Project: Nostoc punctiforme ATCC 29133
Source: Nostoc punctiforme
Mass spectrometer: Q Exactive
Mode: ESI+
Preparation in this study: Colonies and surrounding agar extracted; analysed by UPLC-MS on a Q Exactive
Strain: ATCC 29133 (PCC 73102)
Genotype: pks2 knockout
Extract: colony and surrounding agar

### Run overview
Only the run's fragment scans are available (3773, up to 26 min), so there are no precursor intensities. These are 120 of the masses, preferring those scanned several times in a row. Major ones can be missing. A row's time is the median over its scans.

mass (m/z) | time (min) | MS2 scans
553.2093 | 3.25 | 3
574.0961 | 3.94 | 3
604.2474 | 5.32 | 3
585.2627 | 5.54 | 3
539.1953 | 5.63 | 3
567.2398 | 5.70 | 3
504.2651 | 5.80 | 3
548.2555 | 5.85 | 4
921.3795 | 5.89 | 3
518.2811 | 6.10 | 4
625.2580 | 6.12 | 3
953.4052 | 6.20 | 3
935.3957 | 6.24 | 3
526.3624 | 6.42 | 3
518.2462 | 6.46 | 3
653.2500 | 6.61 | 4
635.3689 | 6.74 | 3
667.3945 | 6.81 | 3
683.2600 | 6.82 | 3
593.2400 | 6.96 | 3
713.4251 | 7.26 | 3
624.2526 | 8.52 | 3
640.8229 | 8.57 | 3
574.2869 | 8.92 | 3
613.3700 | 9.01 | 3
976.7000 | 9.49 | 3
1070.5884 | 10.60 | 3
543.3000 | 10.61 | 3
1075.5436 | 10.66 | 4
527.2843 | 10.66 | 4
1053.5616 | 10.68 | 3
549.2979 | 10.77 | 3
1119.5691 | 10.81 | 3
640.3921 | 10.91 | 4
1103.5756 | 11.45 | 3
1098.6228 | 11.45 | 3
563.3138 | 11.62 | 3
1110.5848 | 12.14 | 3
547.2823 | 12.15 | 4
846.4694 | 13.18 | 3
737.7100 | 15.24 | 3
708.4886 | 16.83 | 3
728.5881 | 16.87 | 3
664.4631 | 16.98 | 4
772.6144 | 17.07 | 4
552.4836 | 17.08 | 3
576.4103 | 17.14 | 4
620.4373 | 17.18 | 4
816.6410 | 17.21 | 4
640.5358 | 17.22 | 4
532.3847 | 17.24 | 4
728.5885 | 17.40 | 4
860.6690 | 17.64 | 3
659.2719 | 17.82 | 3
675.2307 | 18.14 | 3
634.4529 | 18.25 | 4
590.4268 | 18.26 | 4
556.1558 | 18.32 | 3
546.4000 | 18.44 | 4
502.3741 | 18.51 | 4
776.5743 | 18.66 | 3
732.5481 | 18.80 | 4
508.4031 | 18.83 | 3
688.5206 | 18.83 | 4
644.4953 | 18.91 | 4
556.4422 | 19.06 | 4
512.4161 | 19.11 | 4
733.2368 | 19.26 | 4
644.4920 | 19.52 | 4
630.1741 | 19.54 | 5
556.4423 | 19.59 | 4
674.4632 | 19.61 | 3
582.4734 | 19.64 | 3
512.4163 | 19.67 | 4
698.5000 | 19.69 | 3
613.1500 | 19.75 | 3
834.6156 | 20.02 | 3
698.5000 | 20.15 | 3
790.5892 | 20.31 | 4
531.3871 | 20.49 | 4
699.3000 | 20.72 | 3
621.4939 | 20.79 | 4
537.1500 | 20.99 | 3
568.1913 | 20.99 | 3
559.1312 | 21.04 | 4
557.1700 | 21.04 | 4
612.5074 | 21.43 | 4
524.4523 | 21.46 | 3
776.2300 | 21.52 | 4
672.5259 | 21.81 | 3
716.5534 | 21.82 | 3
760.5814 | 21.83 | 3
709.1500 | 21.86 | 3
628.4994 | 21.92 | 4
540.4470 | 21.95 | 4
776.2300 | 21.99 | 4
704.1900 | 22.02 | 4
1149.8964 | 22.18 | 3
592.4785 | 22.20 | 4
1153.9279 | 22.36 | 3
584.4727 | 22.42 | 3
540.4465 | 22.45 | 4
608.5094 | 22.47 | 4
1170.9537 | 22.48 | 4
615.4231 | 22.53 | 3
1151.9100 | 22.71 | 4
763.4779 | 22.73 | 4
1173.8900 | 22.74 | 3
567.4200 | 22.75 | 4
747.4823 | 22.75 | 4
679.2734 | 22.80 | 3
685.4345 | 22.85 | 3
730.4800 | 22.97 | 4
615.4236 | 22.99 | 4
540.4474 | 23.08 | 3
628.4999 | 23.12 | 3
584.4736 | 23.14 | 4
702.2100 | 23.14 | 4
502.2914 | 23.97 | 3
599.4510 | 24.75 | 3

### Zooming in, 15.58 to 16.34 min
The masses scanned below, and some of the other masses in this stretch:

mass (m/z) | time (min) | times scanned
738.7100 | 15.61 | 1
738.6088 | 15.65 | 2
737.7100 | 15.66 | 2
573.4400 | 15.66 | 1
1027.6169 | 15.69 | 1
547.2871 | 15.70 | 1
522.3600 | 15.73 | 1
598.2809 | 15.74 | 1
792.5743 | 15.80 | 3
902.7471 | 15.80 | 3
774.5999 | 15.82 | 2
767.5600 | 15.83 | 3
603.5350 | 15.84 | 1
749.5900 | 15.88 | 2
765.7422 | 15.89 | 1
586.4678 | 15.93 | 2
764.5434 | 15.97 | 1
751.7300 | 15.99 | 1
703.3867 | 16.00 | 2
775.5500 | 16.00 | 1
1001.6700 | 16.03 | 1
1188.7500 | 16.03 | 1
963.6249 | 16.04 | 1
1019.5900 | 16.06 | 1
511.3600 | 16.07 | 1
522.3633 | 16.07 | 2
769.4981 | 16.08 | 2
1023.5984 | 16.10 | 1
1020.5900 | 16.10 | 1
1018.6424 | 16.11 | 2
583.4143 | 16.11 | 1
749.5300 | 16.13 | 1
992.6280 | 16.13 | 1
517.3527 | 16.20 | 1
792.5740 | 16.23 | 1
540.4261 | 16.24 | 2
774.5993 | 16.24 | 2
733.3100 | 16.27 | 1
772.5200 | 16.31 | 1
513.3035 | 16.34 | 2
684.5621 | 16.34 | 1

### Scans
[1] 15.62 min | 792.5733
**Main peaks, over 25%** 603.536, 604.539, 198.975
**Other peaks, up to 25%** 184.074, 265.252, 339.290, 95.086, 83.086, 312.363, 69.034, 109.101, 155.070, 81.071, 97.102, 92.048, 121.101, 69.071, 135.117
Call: Ion formula probably C42H83NO10P+. Class: Glycerophospholipids.
Peaks:
603.536 C39H71O4+
339.290 C21H39O3+
312.363 C21H46N+
265.252 C18H33O+
184.074 C5H15NO4P+
155.070 C8H11O3+
121.101 C9H13+
109.101 C8H13+
97.102 C7H13+
95.086 C7H11+
83.086 C6H11+
81.071 C6H9+
69.071 C5H9+
69.034 C4H5O+

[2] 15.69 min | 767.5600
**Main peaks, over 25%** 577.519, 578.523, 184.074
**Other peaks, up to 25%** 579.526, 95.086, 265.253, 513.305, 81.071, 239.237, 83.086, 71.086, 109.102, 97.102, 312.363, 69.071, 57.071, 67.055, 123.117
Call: Low-mass fragments fit 109.102 C8H13+, 95.086 C7H11+, 83.086 C6H11+, 81.071 C6H9+, 71.086 C5H11+. Formula: undetermined. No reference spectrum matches.

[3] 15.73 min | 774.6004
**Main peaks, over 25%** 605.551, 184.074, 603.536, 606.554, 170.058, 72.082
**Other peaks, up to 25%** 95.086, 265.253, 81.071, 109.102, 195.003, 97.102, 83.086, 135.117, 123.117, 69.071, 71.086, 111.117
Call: phosphatidylcholine; PC 35:1; C43H84NO8P; [M+H]+.
Peaks:
605.551 C39H73O4+ (C4H12NO4P lost)
603.536 C39H71O4+
265.253 C18H33O+
184.074 C5H15NO4P+
170.058 C4H13NO4P+
135.117 C10H15+
123.117 C9H15+
111.117 C8H15+
109.102 C8H13+
97.102 C7H13+
95.086 C7H11+
83.086 C6H11+
81.071 C6H9+
72.082 C4H10N+
71.086 C5H11+
69.071 C5H9+

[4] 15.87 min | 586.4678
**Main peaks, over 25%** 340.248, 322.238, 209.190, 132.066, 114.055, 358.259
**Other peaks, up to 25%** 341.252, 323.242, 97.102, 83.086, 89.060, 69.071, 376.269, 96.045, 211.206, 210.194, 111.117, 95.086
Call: C33H64NO7+; most likely C33H63NO7 as [M+H]+. No structure assigned.
Peaks:
376.269 C19H38NO6+
358.259 C19H36NO5+
340.248 C19H34NO4+
322.238 C19H32NO3+
211.206 C14H27O+
209.190 C14H25O+
132.066 C5H10NO3+
114.055 C5H8NO2+
111.117 C8H15+
97.102 C7H13+
96.045 C5H6NO+
95.086 C7H11+
83.086 C6H11+
69.071 C5H9+

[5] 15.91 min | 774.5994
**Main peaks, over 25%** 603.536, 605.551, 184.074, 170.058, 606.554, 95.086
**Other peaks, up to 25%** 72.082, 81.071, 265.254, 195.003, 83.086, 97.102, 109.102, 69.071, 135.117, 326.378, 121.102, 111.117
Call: [M+H]+ of PC 35:1, C43H84NO8P (rule-based lipid annotation).
Peaks:
605.551 C39H73O4+ (C4H12NO4P lost)
603.536 C39H71O4+
326.378 C22H48N+
265.254 C18H33O+
184.074 C5H15NO4P+
170.058 C4H13NO4P+
135.117 C10H15+
121.102 C9H13+
111.117 C8H15+
109.102 C8H13+
97.102 C7H13+
95.086 C7H11+
83.086 C6H11+
81.071 C6H9+
72.082 C4H10N+
69.071 C5H9+

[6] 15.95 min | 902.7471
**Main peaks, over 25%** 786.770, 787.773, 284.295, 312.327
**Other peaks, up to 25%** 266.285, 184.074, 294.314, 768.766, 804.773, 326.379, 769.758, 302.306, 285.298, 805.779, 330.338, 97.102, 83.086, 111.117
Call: Precursor loses H3PO4 to 804.773. Low-mass fragments fit 97.102 C7H13+. Formula: undetermined. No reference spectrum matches.

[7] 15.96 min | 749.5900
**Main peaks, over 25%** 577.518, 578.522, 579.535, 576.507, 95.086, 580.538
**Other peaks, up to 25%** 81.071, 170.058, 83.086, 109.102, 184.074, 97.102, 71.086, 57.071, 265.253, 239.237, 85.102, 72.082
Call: Low-mass fragments fit 109.102 C8H13+, 97.102 C7H13+, 95.086 C7H11+, 85.102 C6H13+, 83.086 C6H11+, 81.071 C6H9+, 72.082 C4H10N+, 71.086 C5H11+, 57.071 C4H9+. Formula candidates: C40H81N2O10+ 0.18. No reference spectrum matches.

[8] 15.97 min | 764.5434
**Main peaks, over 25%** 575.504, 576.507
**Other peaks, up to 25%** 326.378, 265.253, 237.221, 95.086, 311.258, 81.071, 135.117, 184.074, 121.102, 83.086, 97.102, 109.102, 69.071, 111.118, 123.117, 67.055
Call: Level 3: PG 34:2 | C40H75O10P | [M+NH4]+.
Peaks:
575.504 C37H67O4+
326.378 C22H48N+
311.258 C19H35O3+
265.253 C18H33O+
237.221 C16H29O+
135.117 C10H15+
121.102 C9H13+
97.102 C7H13+
95.086 C7H11+
83.086 C6H11+
81.071 C6H9+

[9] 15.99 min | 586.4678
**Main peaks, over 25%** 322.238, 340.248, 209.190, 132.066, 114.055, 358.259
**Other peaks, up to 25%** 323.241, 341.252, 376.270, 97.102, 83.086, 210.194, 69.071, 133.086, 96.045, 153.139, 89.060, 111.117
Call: C33H64NO7+; most likely C33H63NO7 as [M+H]+. No structure assigned.
Peaks:
376.270 C19H38NO6+
358.259 C19H36NO5+
340.248 C19H34NO4+
322.238 C19H32NO3+
209.190 C14H25O+
132.066 C5H10NO3+
114.055 C5H8NO2+
111.117 C8H15+
97.102 C7H13+
96.045 C5H6NO+
83.086 C6H11+
69.071 C5H9+

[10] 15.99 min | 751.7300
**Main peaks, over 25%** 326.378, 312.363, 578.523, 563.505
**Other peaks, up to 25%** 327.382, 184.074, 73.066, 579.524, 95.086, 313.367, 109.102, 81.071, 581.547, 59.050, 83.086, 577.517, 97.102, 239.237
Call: Low-mass fragments fit 109.102 C8H13+, 97.102 C7H13+, 95.086 C7H11+, 83.086 C6H11+, 81.071 C6H9+, 73.066 C4H9O+, 59.050 C3H7O+. Formula: undetermined. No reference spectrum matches.

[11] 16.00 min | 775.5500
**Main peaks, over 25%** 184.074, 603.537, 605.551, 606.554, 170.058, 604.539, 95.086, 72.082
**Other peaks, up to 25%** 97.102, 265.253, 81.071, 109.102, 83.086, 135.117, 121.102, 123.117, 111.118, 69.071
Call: Low-mass fragments fit 135.117 C10H15+, 123.117 C9H15+, 121.102 C9H13+, 111.118 C8H15+, 109.102 C8H13+, 97.102 C7H13+, 95.086 C7H11+, 83.086 C6H11+, 81.071 C6H9+, 72.082 C4H10N+, 69.071 C5H9+. Formula: undetermined. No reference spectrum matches.

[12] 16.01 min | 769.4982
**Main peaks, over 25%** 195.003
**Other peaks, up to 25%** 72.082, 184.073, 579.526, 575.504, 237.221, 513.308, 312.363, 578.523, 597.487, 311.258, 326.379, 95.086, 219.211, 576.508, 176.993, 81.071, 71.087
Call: C40H75NaO10P+; most likely C40H75O10P as [M+Na]+. No structure assigned. Class: Glycerophospholipids.
Peaks:
195.003 C3H9NaO6P+
95.086 C7H11+

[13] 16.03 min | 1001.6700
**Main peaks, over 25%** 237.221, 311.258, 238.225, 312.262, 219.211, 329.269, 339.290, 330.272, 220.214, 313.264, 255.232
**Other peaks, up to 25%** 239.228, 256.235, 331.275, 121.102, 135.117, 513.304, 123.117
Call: Low-mass fragments fit 135.117 C10H15+, 123.117 C9H15+, 121.102 C9H13+. Formula: undetermined. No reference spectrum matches.

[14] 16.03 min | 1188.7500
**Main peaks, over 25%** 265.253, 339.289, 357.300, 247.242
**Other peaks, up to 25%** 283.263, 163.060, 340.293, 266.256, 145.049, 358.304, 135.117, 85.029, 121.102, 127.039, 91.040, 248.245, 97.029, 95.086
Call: Low-mass fragments fit 135.117 C10H15+, 121.102 C9H13+, 91.040 C3H7O3+, 85.029 C4H5O2+. Formula: undetermined. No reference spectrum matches.

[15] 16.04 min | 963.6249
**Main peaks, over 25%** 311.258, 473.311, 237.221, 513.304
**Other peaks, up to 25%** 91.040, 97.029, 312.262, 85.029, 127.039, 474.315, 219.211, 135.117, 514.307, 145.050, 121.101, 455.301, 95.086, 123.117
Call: Low-mass fragments fit 135.117 C10H15+, 123.117 C9H15+, 121.101 C9H13+, 95.086 C7H11+, 91.040 C3H7O3+, 85.029 C4H5O2+. Formula: undetermined. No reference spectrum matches.

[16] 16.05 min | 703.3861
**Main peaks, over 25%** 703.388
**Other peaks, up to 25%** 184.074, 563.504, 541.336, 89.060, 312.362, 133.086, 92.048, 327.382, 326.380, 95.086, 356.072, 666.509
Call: Likely siloxane background ion. This scan alone may not settle the call.

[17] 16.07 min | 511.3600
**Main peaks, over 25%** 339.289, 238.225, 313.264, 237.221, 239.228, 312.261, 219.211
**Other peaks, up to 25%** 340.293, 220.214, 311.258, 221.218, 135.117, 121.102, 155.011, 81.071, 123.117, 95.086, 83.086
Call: Low-mass fragments fit 135.117 C10H15+, 123.117 C9H15+, 121.102 C9H13+, 95.086 C7H11+, 83.086 C6H11+, 81.071 C6H9+. Formula: undetermined. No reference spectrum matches.

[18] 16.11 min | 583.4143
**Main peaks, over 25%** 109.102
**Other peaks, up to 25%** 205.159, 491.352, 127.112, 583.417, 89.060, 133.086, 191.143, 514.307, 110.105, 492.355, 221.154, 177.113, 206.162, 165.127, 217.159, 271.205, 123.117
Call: Low-mass fragments fit 109.102 C8H13+, 89.060 C4H9O2+. Formula: undetermined. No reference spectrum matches.

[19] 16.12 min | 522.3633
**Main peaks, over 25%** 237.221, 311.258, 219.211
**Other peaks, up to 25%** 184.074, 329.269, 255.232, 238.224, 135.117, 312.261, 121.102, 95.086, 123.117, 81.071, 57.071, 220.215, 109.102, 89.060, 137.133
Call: Low-mass fragments fit 137.133 C10H17+, 135.117 C10H15+, 123.117 C9H15+, 121.102 C9H13+, 109.102 C8H13+, 95.086 C7H11+, 89.060 C4H9O2+, 81.071 C6H9+, 57.071 C4H9+. Formula candidates: C26H52NO9+ 0.42. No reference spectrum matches.

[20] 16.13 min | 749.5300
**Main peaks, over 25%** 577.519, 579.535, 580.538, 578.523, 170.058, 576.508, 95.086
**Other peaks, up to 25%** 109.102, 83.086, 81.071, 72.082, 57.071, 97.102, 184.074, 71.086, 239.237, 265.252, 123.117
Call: Ion formula probably C40H78O10P+.
Peaks:
579.535 C37H71O4+ (C3H7O6P lost)
577.519 C37H69O4+ (C3H9O6P lost)
265.252 C18H33O+
239.237 C16H31O+
170.058 C8H10O4+•
123.117 C9H15+
109.102 C8H13+
97.102 C7H13+
95.086 C7H11+
83.086 C6H11+
81.071 C6H9+
71.086 C5H11+
57.071 C4H9+

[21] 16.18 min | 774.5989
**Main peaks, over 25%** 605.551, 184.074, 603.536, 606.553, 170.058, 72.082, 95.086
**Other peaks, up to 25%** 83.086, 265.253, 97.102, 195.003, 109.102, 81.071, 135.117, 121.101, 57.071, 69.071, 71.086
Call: Lipid: PC 35:1 (C43H84NO8P, [M+H]+).
Peaks:
605.551 C39H73O4+ (C4H12NO4P lost)
603.536 C39H71O4+
265.253 C18H33O+
184.074 C5H15NO4P+
170.058 C4H13NO4P+
135.117 C10H15+
121.101 C9H13+
109.102 C8H13+
97.102 C7H13+
95.086 C7H11+
83.086 C6H11+
81.071 C6H9+
72.082 C4H10N+
71.086 C5H11+
69.071 C5H9+
57.071 C4H9+

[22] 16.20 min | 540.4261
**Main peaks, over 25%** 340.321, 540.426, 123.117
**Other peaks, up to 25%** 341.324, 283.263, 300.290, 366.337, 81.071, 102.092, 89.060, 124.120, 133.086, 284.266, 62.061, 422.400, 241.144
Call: C31H58NO6+; most likely C31H57NO6 as [M+H]+. No structure assigned. Class: Fatty Acyls.
Chance of each structure for C31H57NO6 [M+H]+:
CCCCCCCCCCCCCCCC(=O)OCCN1C(C)(C)CC(OC(=O)CCC(=O)O)CC1(C)C (in silico), p=0.23
something else, p=0.77
Peaks:
540.426 C31H58NO6+ precursor
366.337 C23H44NO2+ (C8H14O4 lost)
340.321 C21H42NO2+
300.290 C18H38NO2+
283.263 C18H35O2+
123.117 C9H15+

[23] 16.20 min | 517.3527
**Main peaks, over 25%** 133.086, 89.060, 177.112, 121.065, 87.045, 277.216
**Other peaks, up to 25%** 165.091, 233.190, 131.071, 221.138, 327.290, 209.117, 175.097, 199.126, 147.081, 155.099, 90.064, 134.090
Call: C31H49O6+; most likely C31H48O6 as [M+H]+. No structure assigned.
Peaks:
327.290 C20H39O3+ (C11H10O3 lost)
277.216 C18H29O2+
233.190 C16H25O+
175.097 C8H15O4+
165.091 C10H13O2+
147.081 C10H11O+
131.071 C6H11O3+
121.065 C8H9O+
87.045 C4H7O2+

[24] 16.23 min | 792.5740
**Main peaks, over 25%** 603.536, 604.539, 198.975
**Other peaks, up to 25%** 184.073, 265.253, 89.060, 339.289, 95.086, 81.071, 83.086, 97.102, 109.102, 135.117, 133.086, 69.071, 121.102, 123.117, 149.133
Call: Ion formula probably C42H83NO10P+. Class: Glycerophospholipids.
Peaks:
603.536 C39H71O4+
339.289 C21H39O3+
265.253 C18H33O+
184.073 C5H15NO4P+
135.117 C10H15+
109.102 C8H13+
97.102 C7H13+
95.086 C7H11+
83.086 C6H11+
81.071 C6H9+
69.071 C5H9+

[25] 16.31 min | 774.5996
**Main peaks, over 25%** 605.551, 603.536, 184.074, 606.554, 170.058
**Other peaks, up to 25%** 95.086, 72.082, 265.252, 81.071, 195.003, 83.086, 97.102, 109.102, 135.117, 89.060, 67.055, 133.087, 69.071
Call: Level 3: PC 35:1 | C43H84NO8P | [M+H]+. Only the total of carbons and double bonds is known.
Peaks:
605.551 C39H73O4+ (C4H12NO4P lost)
603.536 C39H71O4+
265.252 C18H33O+
184.074 C5H15NO4P+
170.058 C4H13NO4P+
135.117 C10H15+
109.102 C8H13+
97.102 C7H13+
95.086 C7H11+
83.086 C6H11+
81.071 C6H9+
72.082 C4H10N+
69.071 C5H9+
67.055 C5H7+

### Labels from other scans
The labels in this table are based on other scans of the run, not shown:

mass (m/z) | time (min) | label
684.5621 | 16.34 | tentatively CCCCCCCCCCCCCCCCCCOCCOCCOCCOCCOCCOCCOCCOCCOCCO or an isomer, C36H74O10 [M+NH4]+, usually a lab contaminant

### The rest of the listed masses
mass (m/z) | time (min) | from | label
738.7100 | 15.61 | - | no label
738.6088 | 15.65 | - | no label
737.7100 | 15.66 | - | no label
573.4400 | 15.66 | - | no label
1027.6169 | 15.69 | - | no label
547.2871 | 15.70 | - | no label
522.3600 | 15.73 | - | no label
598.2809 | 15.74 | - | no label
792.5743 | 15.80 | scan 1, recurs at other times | tentatively C42H83NO10P+ (perhaps background, or a peak's tail)
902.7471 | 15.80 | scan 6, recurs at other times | no label (perhaps background, or a peak's tail)
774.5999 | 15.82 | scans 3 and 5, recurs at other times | PC 35:1, C43H84NO8P [M+H]+ (perhaps background, or a peak's tail)
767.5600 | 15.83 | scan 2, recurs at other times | no label (perhaps background, or a peak's tail)
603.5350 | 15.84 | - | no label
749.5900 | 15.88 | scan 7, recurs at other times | no label (perhaps background, or a peak's tail)
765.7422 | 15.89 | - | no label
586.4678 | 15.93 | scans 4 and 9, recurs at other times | probably C33H63NO7 [M+H]+ (perhaps background, or a peak's tail)
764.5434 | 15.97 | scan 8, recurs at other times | PG 34:2 or its isomer BMP, C40H75O10P [M+NH4]+ (perhaps background, or a peak's tail)
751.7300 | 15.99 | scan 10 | no label
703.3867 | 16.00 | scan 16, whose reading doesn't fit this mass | no label
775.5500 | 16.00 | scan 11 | no label
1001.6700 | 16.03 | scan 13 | no label
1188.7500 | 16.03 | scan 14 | no label
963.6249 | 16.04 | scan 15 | no label
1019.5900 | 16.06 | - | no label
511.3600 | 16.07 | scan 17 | no label
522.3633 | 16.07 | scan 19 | no label
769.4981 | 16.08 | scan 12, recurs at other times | probably C40H75O10P [M+Na]+ (perhaps background, or a peak's tail)
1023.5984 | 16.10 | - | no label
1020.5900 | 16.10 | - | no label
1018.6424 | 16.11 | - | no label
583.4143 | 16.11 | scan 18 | no label
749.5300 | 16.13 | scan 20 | tentatively C40H78O10P+
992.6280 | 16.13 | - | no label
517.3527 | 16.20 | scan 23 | probably C31H48O6 [M+H]+
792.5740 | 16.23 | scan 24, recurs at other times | tentatively C42H83NO10P+ (perhaps background, or a peak's tail)
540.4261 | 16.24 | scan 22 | probably C31H57NO6 [M+H]+
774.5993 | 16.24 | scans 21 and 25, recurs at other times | PC 35:1, C43H84NO8P [M+H]+ (perhaps background, or a peak's tail)
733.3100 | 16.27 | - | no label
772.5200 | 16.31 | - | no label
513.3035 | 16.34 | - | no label